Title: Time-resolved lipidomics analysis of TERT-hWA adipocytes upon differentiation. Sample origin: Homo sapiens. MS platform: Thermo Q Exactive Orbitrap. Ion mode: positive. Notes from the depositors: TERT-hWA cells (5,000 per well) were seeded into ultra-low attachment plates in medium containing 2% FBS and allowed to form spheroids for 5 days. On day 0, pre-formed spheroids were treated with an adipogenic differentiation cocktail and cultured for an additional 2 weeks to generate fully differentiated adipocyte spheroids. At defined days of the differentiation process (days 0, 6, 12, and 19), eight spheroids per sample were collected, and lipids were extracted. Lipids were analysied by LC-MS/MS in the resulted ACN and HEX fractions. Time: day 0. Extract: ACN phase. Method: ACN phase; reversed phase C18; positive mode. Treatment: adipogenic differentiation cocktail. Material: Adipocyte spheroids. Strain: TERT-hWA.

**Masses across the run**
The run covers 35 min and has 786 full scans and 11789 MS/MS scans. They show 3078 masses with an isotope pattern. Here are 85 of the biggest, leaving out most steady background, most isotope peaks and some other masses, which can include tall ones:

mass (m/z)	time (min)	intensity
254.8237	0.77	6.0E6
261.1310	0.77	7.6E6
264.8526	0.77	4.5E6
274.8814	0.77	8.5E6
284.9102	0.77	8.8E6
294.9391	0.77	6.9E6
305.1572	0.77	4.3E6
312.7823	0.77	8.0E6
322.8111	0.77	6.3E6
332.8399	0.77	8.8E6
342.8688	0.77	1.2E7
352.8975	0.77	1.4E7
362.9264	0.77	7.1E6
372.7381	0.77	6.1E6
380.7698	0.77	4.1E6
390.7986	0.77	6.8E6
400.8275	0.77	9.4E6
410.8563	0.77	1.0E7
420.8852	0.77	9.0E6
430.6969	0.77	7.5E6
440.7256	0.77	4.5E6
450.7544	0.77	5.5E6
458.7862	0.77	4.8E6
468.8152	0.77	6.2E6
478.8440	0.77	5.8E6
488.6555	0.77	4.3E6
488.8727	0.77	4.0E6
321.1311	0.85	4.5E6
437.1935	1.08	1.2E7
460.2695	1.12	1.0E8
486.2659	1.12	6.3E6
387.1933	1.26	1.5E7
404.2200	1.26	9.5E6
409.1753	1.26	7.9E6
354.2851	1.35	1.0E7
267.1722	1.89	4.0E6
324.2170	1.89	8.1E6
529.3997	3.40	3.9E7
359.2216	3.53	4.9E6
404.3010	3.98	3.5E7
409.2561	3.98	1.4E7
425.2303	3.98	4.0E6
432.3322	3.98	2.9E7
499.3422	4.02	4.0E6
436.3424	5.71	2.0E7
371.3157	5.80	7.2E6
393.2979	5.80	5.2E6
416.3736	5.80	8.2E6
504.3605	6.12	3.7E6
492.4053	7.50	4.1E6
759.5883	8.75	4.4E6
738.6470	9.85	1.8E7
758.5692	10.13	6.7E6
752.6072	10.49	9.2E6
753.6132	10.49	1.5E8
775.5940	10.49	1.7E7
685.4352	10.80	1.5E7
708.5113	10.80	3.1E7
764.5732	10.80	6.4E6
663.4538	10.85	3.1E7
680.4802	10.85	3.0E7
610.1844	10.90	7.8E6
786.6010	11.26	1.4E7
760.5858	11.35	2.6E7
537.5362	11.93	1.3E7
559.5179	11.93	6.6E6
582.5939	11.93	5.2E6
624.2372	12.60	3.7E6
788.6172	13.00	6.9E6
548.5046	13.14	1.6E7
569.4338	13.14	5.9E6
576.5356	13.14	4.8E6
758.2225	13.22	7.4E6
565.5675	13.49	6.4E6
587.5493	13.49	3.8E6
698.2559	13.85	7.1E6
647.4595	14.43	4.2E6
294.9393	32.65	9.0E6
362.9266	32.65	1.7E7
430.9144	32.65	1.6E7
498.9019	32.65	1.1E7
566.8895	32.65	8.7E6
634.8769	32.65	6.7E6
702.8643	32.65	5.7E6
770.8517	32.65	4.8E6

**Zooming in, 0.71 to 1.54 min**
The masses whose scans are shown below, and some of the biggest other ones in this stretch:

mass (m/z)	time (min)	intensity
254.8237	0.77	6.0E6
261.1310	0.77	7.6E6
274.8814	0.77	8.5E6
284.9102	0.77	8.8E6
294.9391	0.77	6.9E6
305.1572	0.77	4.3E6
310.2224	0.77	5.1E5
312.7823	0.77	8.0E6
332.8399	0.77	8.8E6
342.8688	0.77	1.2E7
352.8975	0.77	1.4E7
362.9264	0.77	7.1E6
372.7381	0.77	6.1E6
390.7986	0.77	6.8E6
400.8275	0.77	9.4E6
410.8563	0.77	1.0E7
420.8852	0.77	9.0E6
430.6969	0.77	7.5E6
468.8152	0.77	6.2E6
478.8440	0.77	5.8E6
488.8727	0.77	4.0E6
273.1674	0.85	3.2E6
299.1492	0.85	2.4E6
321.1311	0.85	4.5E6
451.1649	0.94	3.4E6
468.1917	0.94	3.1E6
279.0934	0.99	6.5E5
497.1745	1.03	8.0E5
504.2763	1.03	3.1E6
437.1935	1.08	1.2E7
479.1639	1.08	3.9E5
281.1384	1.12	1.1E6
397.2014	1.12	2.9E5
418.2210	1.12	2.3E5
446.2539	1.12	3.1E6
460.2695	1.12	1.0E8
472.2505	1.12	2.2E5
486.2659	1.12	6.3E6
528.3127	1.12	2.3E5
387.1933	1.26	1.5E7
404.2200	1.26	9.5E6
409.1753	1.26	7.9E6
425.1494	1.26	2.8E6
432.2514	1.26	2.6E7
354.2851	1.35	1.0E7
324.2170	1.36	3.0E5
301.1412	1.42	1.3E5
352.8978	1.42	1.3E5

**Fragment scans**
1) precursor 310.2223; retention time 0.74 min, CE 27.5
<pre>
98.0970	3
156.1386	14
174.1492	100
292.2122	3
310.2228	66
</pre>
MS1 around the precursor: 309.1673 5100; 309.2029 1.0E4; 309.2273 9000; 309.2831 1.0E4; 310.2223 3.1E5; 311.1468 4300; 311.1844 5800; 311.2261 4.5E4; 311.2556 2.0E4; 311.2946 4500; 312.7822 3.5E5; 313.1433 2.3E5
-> Likely formula C14H31NO6 ([M+H]+, ion C14H32NO6+).
Fragment ions:
  310.2228 = C14H32NO6+ (precursor)
  174.1492 = C9H20NO2+
  156.1386 = C9H18NO+

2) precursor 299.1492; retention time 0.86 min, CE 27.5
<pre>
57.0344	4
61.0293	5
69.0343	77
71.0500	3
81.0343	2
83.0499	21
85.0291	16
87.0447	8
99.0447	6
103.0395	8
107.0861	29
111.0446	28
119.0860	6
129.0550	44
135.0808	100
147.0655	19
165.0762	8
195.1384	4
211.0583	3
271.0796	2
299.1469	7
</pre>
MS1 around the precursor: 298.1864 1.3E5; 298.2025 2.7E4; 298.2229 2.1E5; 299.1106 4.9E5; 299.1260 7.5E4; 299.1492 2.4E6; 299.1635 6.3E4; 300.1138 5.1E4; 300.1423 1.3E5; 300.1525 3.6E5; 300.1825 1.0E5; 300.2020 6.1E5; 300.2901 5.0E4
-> Likely formula C15H22O6 ([M+H]+, ion C15H23O6+).
Fragment ions:
  299.1469 = C15H23O6+ (precursor)
  165.0762 = C6H13O5+
  147.0655 = C6H11O4+
  135.0808 = C9H11O+
  129.0550 = C6H9O3+
  119.0860 = C9H11+
  111.0446 = C6H7O2+
  107.0861 = C8H11+
  103.0395 = C4H7O3+
  99.0447 = C5H7O2+
  87.0447 = C4H7O2+
  85.0291 = C4H5O2+
  83.0499 = C5H7O+
  69.0343 = C4H5O+
  61.0293 = C2H5O2+
Candidates for C15H22O6 [M+H]+, with the chance of each:
  0.14 Cc1ccc(C2OCC(O)C(C(O)C(O)CO)O2)cc1C
  0.11 Cc1ccc(C2OC(CO)C(O)C(C(O)CO)O2)cc1C
  0.05 Cc1ccc(C2OCC(O)C(C(O)C(O)CO)O2)c(C)c1
  0.70 none of these

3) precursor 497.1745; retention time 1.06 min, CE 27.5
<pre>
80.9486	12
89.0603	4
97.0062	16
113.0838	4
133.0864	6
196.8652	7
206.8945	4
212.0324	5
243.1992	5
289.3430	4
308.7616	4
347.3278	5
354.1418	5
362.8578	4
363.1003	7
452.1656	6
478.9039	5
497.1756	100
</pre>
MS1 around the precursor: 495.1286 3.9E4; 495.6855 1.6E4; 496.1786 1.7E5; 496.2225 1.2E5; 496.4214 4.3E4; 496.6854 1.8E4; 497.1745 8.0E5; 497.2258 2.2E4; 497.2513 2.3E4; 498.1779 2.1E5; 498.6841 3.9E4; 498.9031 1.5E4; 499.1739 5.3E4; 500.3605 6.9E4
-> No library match. No formula scored well. Fragments with one fitting formula: 133.0864 C6H13O3+, 89.0603 C4H9O2+. Possible markers: 133.0864 (polyethylene glycol unit), 89.0603 (polyethylene glycol unit).

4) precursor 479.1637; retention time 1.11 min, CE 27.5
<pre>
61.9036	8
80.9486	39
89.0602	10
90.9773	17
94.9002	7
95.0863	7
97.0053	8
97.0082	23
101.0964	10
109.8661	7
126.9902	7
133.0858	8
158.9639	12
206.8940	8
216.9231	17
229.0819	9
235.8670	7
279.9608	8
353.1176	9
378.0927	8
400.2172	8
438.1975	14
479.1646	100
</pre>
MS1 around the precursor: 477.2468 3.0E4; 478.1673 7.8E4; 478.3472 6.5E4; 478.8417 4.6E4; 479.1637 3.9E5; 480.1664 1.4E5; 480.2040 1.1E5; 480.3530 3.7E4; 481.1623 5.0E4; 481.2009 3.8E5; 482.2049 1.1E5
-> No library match. No formula scored well. Fragments with one fitting formula: 133.0858 C6H13O3+, 101.0964 C6H13O+, 89.0602 C4H9O2+. Possible markers: 133.0858 (polyethylene glycol unit), 89.0602 (polyethylene glycol unit).

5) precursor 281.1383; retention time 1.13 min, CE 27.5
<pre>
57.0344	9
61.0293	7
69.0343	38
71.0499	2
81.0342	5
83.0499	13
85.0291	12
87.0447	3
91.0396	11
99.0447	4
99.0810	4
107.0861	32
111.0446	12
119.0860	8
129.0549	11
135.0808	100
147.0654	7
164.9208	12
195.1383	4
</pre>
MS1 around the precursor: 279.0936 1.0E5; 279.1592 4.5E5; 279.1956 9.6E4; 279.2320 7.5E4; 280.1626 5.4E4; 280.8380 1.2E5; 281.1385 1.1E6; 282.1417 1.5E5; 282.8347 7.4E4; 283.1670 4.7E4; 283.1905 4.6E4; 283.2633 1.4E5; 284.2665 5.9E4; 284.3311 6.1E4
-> The ion is C15H21O5+.
Fragment ions:
  147.0654 = C6H11O4+
  135.0808 = C9H11O+
  129.0549 = C6H9O3+
  119.0860 = C9H11+
  111.0446 = C6H7O2+
  107.0861 = C8H11+
  91.0396 = C3H7O3+
  85.0291 = C4H5O2+
  83.0499 = C5H7O+
  81.0342 = C5H5O+
  69.0343 = C4H5O+
  61.0293 = C2H5O2+
  57.0344 = C3H5O+
Candidates for C15H22O6 [M+H-H2O]+, with the chance of each:
  0.27 Cc1ccc(C2OC(CO)C(O)C(C(O)CO)O2)cc1C
  0.09 Cc1ccc(C2OCC(O)C(C(O)C(O)CO)O2)cc1C
  0.07 Cc1ccc(C2OCC(O)C(C(O)C(O)CO)O2)c(C)c1
  0.57 none of these

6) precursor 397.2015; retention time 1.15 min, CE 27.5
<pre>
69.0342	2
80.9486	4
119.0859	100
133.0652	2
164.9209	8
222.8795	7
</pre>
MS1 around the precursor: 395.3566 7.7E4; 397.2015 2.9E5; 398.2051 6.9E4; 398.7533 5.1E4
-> The ion is C24H29O5+.
Fragment ions:
  119.0859 = C9H11+
Candidates for C24H30O6 [M+H-H2O]+, with the chance of each:
  0.21 Dimethyldibenzylidene sorbitol, Cc1ccc(C2OC3COC(c4ccc(C)c(C)c4)OC3C(C(O)CO)O2)cc1C
  0.07 Cc1ccc(C)c(C2OC3COC(c4cc(C)ccc4C)OC3C(C(O)CO)O2)c1
  0.72 none of these

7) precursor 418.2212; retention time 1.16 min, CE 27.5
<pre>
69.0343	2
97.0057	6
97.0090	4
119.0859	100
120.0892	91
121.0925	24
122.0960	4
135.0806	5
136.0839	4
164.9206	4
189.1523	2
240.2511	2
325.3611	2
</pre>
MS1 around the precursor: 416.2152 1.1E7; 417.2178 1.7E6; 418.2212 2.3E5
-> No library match. No formula scored well. Fragments with one fitting formula: 135.0806 C9H11O+, 119.0859 C9H11+.

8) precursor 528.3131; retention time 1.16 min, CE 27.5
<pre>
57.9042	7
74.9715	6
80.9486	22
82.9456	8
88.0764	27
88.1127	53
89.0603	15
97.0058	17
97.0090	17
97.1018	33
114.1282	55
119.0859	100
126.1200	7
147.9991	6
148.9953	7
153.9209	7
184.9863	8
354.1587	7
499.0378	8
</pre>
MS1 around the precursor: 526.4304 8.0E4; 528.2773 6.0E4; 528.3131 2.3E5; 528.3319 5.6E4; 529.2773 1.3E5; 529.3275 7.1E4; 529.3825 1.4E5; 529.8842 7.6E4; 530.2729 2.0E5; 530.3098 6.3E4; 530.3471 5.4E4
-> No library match. No formula scored well. Fragments with one fitting formula: 119.0859 C9H11+, 114.1282 C7H16N+, 97.1018 C7H13+, 89.0603 C4H9O2+, 88.1127 C5H14N+.

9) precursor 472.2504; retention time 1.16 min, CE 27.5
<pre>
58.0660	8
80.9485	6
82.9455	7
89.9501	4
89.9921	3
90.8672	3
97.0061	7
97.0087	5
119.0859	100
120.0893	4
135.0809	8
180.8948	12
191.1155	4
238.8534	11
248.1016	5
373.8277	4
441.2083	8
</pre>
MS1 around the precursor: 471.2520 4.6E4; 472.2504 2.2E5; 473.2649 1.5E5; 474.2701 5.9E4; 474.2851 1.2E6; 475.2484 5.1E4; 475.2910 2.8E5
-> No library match. No formula scored well. Fragments with one fitting formula: 135.0809 C9H11O+, 119.0859 C9H11+.

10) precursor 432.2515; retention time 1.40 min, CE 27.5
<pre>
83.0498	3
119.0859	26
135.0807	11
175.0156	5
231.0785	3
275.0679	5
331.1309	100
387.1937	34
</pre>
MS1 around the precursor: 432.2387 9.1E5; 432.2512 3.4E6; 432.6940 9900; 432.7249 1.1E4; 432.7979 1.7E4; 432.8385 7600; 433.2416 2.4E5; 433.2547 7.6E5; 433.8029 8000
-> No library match. Ranked ion formulas (unconfirmed): C21H39NO6P+, score 0.85. If right, neutral C21H38NO6P, [M+H]+. Under C21H39NO6P+: assigned ions: 387.1937 C19H32O6P+, 331.1309 C15H24O6P+, 275.0679 C11H16O6P+, 175.0156 C6H8O4P+, 135.0807 C9H11O+, 119.0859 C9H11+. Mass differences fit C2H7N to 387.1937.

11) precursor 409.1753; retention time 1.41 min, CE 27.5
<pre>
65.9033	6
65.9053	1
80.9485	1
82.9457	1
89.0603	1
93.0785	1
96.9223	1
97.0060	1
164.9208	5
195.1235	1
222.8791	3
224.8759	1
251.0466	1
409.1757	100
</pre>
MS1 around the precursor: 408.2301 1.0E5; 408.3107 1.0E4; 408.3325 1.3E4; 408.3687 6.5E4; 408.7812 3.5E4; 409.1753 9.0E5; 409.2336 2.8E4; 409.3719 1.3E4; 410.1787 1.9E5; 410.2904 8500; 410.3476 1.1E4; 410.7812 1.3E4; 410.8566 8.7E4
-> Ion formula probably C21H26N2NaO5+. This ion alone may not settle the call.

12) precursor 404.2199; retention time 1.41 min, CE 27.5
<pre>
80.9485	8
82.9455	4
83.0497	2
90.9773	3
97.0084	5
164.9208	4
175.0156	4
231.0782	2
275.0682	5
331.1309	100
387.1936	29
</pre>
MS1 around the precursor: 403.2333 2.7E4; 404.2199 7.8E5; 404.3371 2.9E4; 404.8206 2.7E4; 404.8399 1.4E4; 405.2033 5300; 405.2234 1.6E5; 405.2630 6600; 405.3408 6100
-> Elutes with scan 11, and together they fit one molecule, C21H26N2O5, as [M+Na]+ there and [M+NH4]+ here. So this ion is probably C21H30N3O5+.

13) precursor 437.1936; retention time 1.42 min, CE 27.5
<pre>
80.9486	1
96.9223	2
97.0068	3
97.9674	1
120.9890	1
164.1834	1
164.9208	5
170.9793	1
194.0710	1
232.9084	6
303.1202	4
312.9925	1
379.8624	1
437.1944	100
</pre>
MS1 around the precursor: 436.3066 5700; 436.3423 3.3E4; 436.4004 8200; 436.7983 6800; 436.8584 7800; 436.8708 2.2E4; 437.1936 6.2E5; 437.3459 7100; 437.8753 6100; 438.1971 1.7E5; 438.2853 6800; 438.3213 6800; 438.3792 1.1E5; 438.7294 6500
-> Ion formula probably C24H30NaO6+. This scan alone may not settle the call.

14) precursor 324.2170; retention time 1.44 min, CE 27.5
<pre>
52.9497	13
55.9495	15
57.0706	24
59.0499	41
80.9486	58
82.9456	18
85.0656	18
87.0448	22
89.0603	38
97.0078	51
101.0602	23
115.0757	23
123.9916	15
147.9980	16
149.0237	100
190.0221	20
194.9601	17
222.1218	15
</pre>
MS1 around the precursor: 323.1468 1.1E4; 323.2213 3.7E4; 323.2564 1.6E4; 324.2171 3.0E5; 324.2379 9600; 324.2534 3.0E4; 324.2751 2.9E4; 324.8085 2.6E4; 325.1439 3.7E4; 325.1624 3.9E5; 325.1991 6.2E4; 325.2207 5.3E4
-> Likely formula C18H26O4 ([M+NH4]+, ion C18H30NO4+). Class: Benzene and substituted derivatives.
Fragment ions:
  149.0237 = C8H5O3+
  115.0757 = C6H11O2+
  101.0602 = C5H9O2+
  87.0448 = C4H7O2+
  85.0656 = C5H9O+
  59.0499 = C3H7O+
  57.0706 = C4H9+

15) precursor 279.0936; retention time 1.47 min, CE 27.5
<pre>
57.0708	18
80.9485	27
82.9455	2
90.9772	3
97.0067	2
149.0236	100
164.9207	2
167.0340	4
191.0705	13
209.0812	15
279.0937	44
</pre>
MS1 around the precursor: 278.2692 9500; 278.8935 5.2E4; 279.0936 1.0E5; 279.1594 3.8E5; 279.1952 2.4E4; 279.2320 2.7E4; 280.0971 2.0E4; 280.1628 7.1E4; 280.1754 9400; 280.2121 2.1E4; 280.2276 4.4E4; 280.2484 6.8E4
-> Ion formula probably C18H16OP+. This spectrum alone may not be enough to confirm it. Some main peaks are unassigned, so the spectrum may be mixed. The spectrum may be mixed.

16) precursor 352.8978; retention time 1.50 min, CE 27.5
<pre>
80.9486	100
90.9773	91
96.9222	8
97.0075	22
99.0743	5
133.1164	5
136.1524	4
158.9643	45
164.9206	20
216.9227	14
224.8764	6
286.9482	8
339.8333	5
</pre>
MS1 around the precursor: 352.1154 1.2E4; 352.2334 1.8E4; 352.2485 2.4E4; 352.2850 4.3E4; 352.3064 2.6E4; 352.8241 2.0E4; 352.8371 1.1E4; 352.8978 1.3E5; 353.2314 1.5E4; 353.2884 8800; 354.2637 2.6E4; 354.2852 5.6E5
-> Reads as inorganic or metal-containing ion.

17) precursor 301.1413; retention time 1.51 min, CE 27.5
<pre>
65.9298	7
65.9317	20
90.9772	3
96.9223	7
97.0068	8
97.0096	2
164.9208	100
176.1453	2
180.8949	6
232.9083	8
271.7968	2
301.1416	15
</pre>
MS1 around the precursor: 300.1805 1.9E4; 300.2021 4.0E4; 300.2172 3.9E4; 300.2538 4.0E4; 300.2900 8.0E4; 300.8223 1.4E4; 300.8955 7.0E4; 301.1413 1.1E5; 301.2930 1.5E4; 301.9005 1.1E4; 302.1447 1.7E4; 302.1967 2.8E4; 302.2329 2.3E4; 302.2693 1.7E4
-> The ion is C16H22NaO4+. This ion alone may not settle the call. Some main peaks are unassigned, so the spectrum may be mixed. The spectrum may be mixed.

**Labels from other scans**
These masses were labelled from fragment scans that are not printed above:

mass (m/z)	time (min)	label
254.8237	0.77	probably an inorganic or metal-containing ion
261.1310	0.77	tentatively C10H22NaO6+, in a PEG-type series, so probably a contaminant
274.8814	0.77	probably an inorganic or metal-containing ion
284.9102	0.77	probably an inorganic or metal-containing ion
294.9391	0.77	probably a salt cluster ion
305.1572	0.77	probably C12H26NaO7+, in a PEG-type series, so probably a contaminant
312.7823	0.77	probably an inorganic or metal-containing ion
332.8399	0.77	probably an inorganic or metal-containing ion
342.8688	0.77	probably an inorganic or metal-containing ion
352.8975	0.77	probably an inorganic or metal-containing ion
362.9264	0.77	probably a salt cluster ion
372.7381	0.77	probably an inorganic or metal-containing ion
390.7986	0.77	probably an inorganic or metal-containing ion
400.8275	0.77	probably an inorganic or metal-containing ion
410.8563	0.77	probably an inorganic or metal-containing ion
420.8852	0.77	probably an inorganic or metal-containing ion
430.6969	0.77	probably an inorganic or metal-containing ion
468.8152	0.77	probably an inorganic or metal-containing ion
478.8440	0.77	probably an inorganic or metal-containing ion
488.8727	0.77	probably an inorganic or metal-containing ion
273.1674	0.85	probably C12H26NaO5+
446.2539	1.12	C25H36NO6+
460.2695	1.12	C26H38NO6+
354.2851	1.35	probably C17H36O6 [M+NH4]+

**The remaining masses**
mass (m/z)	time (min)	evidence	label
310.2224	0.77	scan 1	probably C14H31NO6 [M+H]+
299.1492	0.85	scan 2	probably C15H22O6 [M+H]+
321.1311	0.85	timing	probably [M+Na]+ of the molecule that gives 299.1492 (C15H22O6)
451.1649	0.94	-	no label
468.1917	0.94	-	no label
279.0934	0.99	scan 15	tentatively C18H16OP+ (the spectrum may be mixed)
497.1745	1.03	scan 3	no label
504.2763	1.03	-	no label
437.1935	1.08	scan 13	tentatively C24H30NaO6+
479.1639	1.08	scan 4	no label
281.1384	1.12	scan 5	C15H21O5+
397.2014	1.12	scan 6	C24H29O5+
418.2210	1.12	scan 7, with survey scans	probably an isotope peak of 415.2117
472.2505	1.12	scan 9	no label
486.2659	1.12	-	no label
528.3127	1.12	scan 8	no label
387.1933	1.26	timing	probably [M+H]+ of the molecule that gives 404.2200 (tentatively C21H26N2O5)
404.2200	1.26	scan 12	tentatively C21H30N3O5+, which with 387.1933, 409.1753 and 425.1494 fits [M+NH4]+ of C21H26N2O5
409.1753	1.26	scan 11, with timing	probably [M+Na]+ of the molecule that gives 404.2200 (tentatively C21H26N2O5)
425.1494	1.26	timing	probably [M+K]+ of the molecule that gives 404.2200 (tentatively C21H26N2O5)
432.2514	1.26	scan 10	no label
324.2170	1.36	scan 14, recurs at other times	probably C18H26O4 [M+NH4]+ (perhaps background, or a peak's tail)
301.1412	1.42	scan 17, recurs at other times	probably C16H22NaO4+ (the spectrum may be mixed) (perhaps background, or a peak's tail)
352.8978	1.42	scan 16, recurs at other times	probably an inorganic or metal-containing ion (perhaps background, or a peak's tail)

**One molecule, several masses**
- At 0.85 min, 2 masses probably come from one molecule, C15H22O6: 299.1492 [M+H]+ and 321.1311 [M+Na]+.
- At 1.26 min, 4 masses probably come from one molecule, C21H26N2O5: 404.2200 [M+NH4]+, 387.1933 [M+H]+, 409.1753 [M+Na]+ and 425.1494 [M+K]+.